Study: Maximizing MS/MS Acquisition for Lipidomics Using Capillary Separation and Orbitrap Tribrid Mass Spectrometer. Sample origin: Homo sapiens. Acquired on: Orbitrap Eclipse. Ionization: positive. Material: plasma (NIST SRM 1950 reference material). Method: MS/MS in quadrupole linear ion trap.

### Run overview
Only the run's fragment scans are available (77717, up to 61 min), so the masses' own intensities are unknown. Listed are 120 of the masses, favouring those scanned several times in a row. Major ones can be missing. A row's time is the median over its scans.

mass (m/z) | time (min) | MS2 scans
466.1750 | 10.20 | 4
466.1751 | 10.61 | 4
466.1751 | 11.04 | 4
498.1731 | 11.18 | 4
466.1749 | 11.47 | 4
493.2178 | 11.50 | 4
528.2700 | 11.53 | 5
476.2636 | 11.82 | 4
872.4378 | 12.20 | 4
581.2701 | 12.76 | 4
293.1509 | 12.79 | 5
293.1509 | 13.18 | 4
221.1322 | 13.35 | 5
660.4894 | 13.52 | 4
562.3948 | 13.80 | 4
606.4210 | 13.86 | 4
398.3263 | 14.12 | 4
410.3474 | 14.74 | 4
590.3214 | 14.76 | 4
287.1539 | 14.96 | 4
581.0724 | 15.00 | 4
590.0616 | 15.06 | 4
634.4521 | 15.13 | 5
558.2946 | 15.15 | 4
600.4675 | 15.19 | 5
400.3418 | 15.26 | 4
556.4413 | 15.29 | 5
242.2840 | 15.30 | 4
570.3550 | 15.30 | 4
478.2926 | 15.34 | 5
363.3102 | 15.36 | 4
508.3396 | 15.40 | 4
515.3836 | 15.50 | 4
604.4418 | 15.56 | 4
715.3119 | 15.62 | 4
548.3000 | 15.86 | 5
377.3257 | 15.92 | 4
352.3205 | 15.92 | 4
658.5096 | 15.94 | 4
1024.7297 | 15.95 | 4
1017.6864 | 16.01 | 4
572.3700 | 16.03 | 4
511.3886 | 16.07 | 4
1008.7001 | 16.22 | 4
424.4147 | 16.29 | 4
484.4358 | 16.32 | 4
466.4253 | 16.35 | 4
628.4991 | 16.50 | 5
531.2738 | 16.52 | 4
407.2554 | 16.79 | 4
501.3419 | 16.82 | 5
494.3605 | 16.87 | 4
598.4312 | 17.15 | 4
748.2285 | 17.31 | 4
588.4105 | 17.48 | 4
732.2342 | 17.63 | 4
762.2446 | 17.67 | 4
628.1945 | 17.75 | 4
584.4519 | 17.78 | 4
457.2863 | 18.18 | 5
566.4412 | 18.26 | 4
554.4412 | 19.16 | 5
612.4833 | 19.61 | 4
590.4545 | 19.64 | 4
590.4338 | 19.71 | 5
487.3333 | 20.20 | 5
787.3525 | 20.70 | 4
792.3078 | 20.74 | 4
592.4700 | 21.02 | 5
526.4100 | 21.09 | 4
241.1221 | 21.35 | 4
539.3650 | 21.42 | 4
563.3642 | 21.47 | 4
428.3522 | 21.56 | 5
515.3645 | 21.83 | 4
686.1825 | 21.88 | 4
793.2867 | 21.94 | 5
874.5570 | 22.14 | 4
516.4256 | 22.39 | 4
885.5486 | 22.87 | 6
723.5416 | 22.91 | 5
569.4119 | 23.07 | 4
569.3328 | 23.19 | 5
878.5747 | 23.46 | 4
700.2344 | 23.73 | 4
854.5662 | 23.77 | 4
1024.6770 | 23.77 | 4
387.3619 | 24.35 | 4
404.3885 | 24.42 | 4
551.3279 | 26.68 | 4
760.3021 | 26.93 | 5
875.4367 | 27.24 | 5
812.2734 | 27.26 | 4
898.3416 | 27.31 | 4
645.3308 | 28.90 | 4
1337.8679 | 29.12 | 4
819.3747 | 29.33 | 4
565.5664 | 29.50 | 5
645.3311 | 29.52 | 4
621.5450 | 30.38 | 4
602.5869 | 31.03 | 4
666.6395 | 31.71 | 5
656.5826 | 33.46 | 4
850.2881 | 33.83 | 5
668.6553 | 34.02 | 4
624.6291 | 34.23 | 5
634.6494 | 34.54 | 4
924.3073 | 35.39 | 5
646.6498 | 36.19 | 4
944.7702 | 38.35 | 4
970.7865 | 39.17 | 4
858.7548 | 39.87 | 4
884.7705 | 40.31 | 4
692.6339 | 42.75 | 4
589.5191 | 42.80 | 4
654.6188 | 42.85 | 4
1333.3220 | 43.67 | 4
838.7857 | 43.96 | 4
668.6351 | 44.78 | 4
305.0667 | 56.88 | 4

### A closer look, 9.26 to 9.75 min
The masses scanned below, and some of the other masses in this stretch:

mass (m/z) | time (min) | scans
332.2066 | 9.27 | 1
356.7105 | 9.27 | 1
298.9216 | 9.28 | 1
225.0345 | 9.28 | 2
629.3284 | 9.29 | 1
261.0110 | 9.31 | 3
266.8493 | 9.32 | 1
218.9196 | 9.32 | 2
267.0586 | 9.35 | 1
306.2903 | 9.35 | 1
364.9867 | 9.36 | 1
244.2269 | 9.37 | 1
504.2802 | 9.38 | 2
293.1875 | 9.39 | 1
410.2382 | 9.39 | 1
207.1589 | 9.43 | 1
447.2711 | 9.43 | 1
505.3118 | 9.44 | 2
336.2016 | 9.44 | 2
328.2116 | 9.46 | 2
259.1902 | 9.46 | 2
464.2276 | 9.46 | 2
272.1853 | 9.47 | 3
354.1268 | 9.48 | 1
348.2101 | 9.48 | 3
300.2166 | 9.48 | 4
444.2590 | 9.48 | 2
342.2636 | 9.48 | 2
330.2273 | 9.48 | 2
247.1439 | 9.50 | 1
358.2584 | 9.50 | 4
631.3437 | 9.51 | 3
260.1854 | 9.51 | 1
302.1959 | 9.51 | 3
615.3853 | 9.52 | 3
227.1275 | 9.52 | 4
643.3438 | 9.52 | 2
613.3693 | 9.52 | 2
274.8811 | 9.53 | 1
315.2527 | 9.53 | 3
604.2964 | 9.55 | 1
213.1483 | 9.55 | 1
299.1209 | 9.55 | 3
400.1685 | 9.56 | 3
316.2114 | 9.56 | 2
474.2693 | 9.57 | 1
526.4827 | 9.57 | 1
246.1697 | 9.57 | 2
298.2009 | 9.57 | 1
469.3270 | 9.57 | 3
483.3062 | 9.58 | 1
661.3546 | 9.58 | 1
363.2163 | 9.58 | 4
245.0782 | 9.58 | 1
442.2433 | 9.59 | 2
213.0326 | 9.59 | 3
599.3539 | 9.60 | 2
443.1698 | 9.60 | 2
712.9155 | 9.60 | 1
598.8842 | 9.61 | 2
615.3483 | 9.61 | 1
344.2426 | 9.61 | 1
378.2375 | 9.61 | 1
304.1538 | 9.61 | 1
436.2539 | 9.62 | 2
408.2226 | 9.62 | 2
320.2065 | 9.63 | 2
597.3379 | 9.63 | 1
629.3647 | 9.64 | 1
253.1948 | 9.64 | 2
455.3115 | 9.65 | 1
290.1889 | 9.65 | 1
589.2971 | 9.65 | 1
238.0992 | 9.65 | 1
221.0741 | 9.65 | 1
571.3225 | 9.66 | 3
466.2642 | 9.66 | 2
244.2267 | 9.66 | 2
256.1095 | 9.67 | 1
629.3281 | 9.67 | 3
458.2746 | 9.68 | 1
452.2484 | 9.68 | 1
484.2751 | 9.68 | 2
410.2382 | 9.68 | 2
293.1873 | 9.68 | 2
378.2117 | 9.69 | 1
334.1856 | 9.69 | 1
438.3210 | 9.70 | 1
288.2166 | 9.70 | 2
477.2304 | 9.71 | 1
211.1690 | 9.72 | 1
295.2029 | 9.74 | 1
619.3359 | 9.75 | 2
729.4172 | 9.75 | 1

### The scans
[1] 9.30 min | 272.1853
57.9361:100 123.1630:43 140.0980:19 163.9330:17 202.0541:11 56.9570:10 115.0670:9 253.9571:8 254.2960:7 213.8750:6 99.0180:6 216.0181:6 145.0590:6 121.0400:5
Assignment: The ion is C14H26NO4+. A better scan would help confirm this. Much of the strong signal is not assigned to this ion.

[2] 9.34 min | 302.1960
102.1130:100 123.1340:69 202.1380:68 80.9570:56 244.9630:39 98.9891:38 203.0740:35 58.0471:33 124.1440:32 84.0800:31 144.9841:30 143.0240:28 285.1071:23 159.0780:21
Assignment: Tentative composition C15H28NO5+. Much of the strong signal is not assigned to this ion.

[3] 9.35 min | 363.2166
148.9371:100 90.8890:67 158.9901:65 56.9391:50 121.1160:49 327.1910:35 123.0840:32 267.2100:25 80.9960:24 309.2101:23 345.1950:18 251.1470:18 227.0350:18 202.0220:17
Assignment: Tentative composition C21H31O5+. Much of the strong signal is not assigned to this ion.

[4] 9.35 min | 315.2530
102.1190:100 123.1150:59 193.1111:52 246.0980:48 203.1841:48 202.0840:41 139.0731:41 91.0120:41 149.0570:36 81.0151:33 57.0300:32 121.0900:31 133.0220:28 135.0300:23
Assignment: Tentative composition C18H35O4+. A better scan would help confirm this. Much of the strong signal is not assigned to this ion.

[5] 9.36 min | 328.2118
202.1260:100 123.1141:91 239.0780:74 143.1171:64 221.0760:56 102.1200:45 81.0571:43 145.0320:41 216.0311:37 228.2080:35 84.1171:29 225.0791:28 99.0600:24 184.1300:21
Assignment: Not annotated.

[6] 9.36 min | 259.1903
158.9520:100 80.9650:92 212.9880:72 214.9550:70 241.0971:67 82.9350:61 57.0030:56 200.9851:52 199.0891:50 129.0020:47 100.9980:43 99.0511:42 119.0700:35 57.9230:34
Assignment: Tentative composition C14H27O4+. Much of the strong signal is not assigned to this ion.

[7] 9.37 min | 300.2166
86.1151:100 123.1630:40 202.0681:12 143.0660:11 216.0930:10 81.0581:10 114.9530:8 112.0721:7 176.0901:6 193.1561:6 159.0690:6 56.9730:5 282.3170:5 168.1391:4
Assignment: Tentative composition C16H30NO4+. A better scan would help confirm this. Much of the strong signal is not assigned to this ion.

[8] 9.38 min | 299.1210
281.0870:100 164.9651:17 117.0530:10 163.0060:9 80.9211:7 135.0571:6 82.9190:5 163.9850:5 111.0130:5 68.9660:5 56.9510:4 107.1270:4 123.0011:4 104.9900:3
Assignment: Formula candidates: C17H19N2OS+, score 0.13.

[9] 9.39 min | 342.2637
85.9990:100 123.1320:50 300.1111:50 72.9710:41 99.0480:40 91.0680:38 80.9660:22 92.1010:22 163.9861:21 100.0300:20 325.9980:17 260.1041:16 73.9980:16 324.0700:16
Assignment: Tentative composition C19H36NO4+. Much of the strong signal is not assigned to this ion.

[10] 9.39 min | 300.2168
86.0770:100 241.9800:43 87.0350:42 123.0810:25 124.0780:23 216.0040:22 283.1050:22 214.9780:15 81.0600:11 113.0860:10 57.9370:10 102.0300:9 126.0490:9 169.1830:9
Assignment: The ion is C16H30NO4+. A better scan would help confirm this. Much of the strong signal is not assigned to this ion.

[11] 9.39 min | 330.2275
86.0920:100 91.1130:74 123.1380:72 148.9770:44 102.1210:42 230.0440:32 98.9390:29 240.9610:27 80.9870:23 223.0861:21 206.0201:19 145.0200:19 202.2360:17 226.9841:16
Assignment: Tentative composition C17H32NO5+. A better scan would help confirm this. Much of the strong signal is not assigned to this ion.

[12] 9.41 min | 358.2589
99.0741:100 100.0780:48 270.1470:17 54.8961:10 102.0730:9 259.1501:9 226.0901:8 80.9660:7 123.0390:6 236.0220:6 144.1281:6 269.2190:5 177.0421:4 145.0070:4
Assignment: Tentative composition C19H36NO5+. A better scan would help confirm this. Much of the strong signal is not assigned to this ion.

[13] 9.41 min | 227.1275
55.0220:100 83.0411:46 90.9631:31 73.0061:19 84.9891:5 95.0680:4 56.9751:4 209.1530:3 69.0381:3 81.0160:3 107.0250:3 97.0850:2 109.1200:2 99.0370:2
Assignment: The ion is C12H19O4+. A better scan would help confirm this. Much of the strong signal is not assigned to this ion.

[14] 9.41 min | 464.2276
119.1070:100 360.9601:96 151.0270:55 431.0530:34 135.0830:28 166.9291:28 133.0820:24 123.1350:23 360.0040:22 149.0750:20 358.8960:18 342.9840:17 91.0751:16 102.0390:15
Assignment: Tentative composition C24H34NO8+. Much of the strong signal is not assigned to this ion.

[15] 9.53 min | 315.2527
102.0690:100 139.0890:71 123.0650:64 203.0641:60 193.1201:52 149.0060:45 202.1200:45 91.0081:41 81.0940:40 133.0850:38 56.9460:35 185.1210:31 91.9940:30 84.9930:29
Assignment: Tentative composition C18H35O4+. Much of the strong signal is not assigned to this ion.

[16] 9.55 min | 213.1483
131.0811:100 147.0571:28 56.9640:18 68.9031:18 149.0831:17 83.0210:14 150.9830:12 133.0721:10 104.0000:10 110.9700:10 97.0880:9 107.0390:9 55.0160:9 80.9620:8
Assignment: No annotation.

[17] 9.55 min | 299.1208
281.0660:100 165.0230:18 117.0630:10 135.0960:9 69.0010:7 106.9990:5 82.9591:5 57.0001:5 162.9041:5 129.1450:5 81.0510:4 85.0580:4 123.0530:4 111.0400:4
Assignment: Tentative composition C17H19N2OS+. A better scan would help confirm this. Much of the strong signal is not assigned to this ion.

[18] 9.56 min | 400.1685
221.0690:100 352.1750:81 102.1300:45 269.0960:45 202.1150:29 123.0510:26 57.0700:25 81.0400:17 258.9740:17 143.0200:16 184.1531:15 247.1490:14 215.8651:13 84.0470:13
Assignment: Unknown.

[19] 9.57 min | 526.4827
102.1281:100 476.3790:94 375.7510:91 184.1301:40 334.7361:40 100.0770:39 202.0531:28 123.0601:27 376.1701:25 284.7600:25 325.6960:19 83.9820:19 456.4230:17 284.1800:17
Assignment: Tentative composition C32H64NO4+.

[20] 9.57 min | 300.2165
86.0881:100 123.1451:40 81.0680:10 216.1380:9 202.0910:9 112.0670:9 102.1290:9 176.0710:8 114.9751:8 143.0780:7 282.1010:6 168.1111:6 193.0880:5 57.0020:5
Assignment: Tentative composition C16H30NO4+. A better scan would help confirm this. Much of the strong signal is not assigned to this ion.

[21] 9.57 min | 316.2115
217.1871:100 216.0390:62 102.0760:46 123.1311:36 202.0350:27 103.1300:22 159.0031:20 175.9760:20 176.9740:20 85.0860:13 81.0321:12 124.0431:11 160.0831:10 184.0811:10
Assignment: Tentative composition C16H30NO5+. A better scan would help confirm this. Much of the strong signal is not assigned to this ion.

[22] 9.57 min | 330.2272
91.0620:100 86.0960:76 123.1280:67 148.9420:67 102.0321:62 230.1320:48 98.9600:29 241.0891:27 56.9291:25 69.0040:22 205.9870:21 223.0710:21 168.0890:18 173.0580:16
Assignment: Unassigned.

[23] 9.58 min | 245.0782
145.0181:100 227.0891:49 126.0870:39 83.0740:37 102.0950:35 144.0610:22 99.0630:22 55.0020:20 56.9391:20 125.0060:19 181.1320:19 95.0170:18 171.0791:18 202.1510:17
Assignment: Tentative composition C12H14NaO4+. Much of the strong signal is not assigned to this ion.

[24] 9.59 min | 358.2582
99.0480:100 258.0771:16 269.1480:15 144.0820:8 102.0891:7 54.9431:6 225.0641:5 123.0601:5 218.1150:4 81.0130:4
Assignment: Tentative composition C19H36NO5+. A better scan would help confirm this. Much of the strong signal is not assigned to this ion.

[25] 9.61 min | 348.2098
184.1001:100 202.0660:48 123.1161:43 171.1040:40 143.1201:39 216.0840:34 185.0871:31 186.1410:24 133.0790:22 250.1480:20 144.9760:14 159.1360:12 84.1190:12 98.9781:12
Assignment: Unknown.

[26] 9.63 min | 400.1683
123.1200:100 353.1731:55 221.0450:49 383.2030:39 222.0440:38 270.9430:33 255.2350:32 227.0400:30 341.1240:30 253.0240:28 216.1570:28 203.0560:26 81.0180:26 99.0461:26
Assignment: Tentative composition C21H26N3O3S+. This spectrum alone may not be enough to confirm it. Much of the strong signal is not assigned to this ion.

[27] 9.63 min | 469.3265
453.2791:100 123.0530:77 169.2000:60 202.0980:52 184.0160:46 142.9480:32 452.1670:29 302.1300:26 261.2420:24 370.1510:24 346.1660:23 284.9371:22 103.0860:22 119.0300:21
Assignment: Unknown.

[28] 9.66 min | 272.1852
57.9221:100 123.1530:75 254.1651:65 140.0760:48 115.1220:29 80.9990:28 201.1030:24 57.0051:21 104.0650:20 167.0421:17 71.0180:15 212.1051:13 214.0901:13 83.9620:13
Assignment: No confident match or formula.

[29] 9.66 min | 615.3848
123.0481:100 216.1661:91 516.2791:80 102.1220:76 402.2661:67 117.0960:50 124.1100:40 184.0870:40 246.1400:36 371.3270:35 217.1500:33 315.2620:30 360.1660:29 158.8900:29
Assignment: No confident match or formula.

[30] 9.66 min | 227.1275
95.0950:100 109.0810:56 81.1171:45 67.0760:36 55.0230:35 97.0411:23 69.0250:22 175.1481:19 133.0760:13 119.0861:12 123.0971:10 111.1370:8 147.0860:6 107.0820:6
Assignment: Tentative composition C12H19O4+. A better scan would help confirm this. Much of the strong signal is not assigned to this ion.

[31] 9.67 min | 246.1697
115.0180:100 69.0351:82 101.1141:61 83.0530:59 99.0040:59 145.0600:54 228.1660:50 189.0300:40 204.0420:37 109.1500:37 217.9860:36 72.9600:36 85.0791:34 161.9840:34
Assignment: Tentative composition C12H24NO4+. A better scan would help confirm this.

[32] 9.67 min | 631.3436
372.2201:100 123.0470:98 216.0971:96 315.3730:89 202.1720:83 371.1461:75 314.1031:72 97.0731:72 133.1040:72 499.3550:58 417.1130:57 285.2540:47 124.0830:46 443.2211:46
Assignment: No annotation.

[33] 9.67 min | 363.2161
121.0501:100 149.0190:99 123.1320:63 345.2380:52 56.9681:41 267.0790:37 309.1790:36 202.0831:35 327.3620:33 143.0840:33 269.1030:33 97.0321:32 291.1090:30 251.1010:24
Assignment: Tentative composition C21H31O5+.

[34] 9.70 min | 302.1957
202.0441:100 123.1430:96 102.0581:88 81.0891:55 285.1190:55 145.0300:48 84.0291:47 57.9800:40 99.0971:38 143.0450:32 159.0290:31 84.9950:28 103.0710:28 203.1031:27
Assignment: Tentative composition C15H28NO5+. A better scan would help confirm this. Much of the strong signal is not assigned to this ion.

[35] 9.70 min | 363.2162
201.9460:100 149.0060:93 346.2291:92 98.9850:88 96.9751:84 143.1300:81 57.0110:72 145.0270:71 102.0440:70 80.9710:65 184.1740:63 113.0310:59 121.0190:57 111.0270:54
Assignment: The ion is C21H31O5+. A better scan would help confirm this. Much of the strong signal is not assigned to this ion.

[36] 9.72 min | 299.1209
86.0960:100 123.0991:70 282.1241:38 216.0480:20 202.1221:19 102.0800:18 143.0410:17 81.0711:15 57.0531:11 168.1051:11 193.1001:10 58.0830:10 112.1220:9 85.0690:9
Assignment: The ion is C17H19N2OS+. A better scan would help confirm this.

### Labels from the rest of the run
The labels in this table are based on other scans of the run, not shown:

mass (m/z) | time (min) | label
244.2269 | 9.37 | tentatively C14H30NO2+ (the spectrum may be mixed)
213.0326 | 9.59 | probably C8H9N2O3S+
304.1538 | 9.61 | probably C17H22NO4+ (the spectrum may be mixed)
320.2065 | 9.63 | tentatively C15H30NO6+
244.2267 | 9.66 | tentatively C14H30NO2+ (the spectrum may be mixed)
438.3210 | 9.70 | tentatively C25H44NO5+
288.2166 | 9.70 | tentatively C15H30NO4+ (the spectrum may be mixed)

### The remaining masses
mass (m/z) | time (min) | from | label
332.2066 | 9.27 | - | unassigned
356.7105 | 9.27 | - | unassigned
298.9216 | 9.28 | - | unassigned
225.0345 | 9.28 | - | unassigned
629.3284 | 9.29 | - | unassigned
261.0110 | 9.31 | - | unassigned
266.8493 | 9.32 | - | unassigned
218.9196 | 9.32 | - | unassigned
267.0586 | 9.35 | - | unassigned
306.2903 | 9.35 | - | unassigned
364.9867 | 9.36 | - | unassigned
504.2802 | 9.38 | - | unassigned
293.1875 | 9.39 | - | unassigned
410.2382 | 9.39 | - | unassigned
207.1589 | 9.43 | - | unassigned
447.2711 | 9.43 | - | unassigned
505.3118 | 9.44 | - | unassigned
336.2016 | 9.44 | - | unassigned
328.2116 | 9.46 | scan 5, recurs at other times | unassigned (perhaps background, or a peak's tail)
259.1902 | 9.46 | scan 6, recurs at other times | tentatively C14H27O4+ (the spectrum may be mixed) (perhaps background, or a peak's tail)
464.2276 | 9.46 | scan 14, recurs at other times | tentatively C24H34NO8+ (the spectrum may be mixed) (perhaps background, or a peak's tail)
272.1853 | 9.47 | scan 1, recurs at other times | probably C14H26NO4+ (the spectrum may be mixed) (perhaps background, or a peak's tail)
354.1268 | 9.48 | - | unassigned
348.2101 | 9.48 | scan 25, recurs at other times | unassigned (perhaps background, or a peak's tail)
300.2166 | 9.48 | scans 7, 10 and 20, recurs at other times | tentatively C16H30NO4+ (the spectrum may be mixed) (perhaps background, or a peak's tail)
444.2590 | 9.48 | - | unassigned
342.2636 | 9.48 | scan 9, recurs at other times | tentatively C19H36NO4+ (the spectrum may be mixed) (perhaps background, or a peak's tail)
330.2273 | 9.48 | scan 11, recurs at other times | tentatively C17H32NO5+ (the spectrum may be mixed) (perhaps background, or a peak's tail)
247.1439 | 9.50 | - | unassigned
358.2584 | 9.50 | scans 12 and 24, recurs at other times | tentatively C19H36NO5+ (the spectrum may be mixed) (perhaps background, or a peak's tail)
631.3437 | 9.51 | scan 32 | unassigned
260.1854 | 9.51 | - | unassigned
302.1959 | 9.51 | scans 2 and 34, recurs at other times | tentatively C15H28NO5+ (the spectrum may be mixed) (perhaps background, or a peak's tail)
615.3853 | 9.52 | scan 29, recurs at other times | unassigned (perhaps background, or a peak's tail)
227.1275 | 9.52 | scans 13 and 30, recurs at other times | probably C12H19O4+ (the spectrum may be mixed) (perhaps background, or a peak's tail)
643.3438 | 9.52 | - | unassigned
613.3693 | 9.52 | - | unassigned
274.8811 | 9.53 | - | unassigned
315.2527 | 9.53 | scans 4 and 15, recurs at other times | tentatively C18H35O4+ (the spectrum may be mixed) (perhaps background, or a peak's tail)
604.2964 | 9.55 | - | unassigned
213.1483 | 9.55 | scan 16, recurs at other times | unassigned (perhaps background, or a peak's tail)
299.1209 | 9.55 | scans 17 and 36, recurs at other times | tentatively C17H19N2OS+ (the spectrum may be mixed) (perhaps background, or a peak's tail)
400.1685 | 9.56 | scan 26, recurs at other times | tentatively C21H26N3O3S+ (the spectrum may be mixed) (perhaps background, or a peak's tail)
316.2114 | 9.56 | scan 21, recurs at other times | tentatively C16H30NO5+ (the spectrum may be mixed) (perhaps background, or a peak's tail)
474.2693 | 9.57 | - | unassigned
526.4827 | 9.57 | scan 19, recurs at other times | tentatively C32H64NO4+ (perhaps background, or a peak's tail)
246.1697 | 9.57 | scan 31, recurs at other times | tentatively C12H24NO4+ (perhaps background, or a peak's tail)
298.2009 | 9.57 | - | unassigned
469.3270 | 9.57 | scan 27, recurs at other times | unassigned (perhaps background, or a peak's tail)
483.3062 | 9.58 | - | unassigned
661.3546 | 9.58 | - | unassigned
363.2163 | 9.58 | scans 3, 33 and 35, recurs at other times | tentatively C21H31O5+ (the spectrum may be mixed) (perhaps background, or a peak's tail)
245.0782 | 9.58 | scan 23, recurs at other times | tentatively C12H14NaO4+ (the spectrum may be mixed) (perhaps background, or a peak's tail)
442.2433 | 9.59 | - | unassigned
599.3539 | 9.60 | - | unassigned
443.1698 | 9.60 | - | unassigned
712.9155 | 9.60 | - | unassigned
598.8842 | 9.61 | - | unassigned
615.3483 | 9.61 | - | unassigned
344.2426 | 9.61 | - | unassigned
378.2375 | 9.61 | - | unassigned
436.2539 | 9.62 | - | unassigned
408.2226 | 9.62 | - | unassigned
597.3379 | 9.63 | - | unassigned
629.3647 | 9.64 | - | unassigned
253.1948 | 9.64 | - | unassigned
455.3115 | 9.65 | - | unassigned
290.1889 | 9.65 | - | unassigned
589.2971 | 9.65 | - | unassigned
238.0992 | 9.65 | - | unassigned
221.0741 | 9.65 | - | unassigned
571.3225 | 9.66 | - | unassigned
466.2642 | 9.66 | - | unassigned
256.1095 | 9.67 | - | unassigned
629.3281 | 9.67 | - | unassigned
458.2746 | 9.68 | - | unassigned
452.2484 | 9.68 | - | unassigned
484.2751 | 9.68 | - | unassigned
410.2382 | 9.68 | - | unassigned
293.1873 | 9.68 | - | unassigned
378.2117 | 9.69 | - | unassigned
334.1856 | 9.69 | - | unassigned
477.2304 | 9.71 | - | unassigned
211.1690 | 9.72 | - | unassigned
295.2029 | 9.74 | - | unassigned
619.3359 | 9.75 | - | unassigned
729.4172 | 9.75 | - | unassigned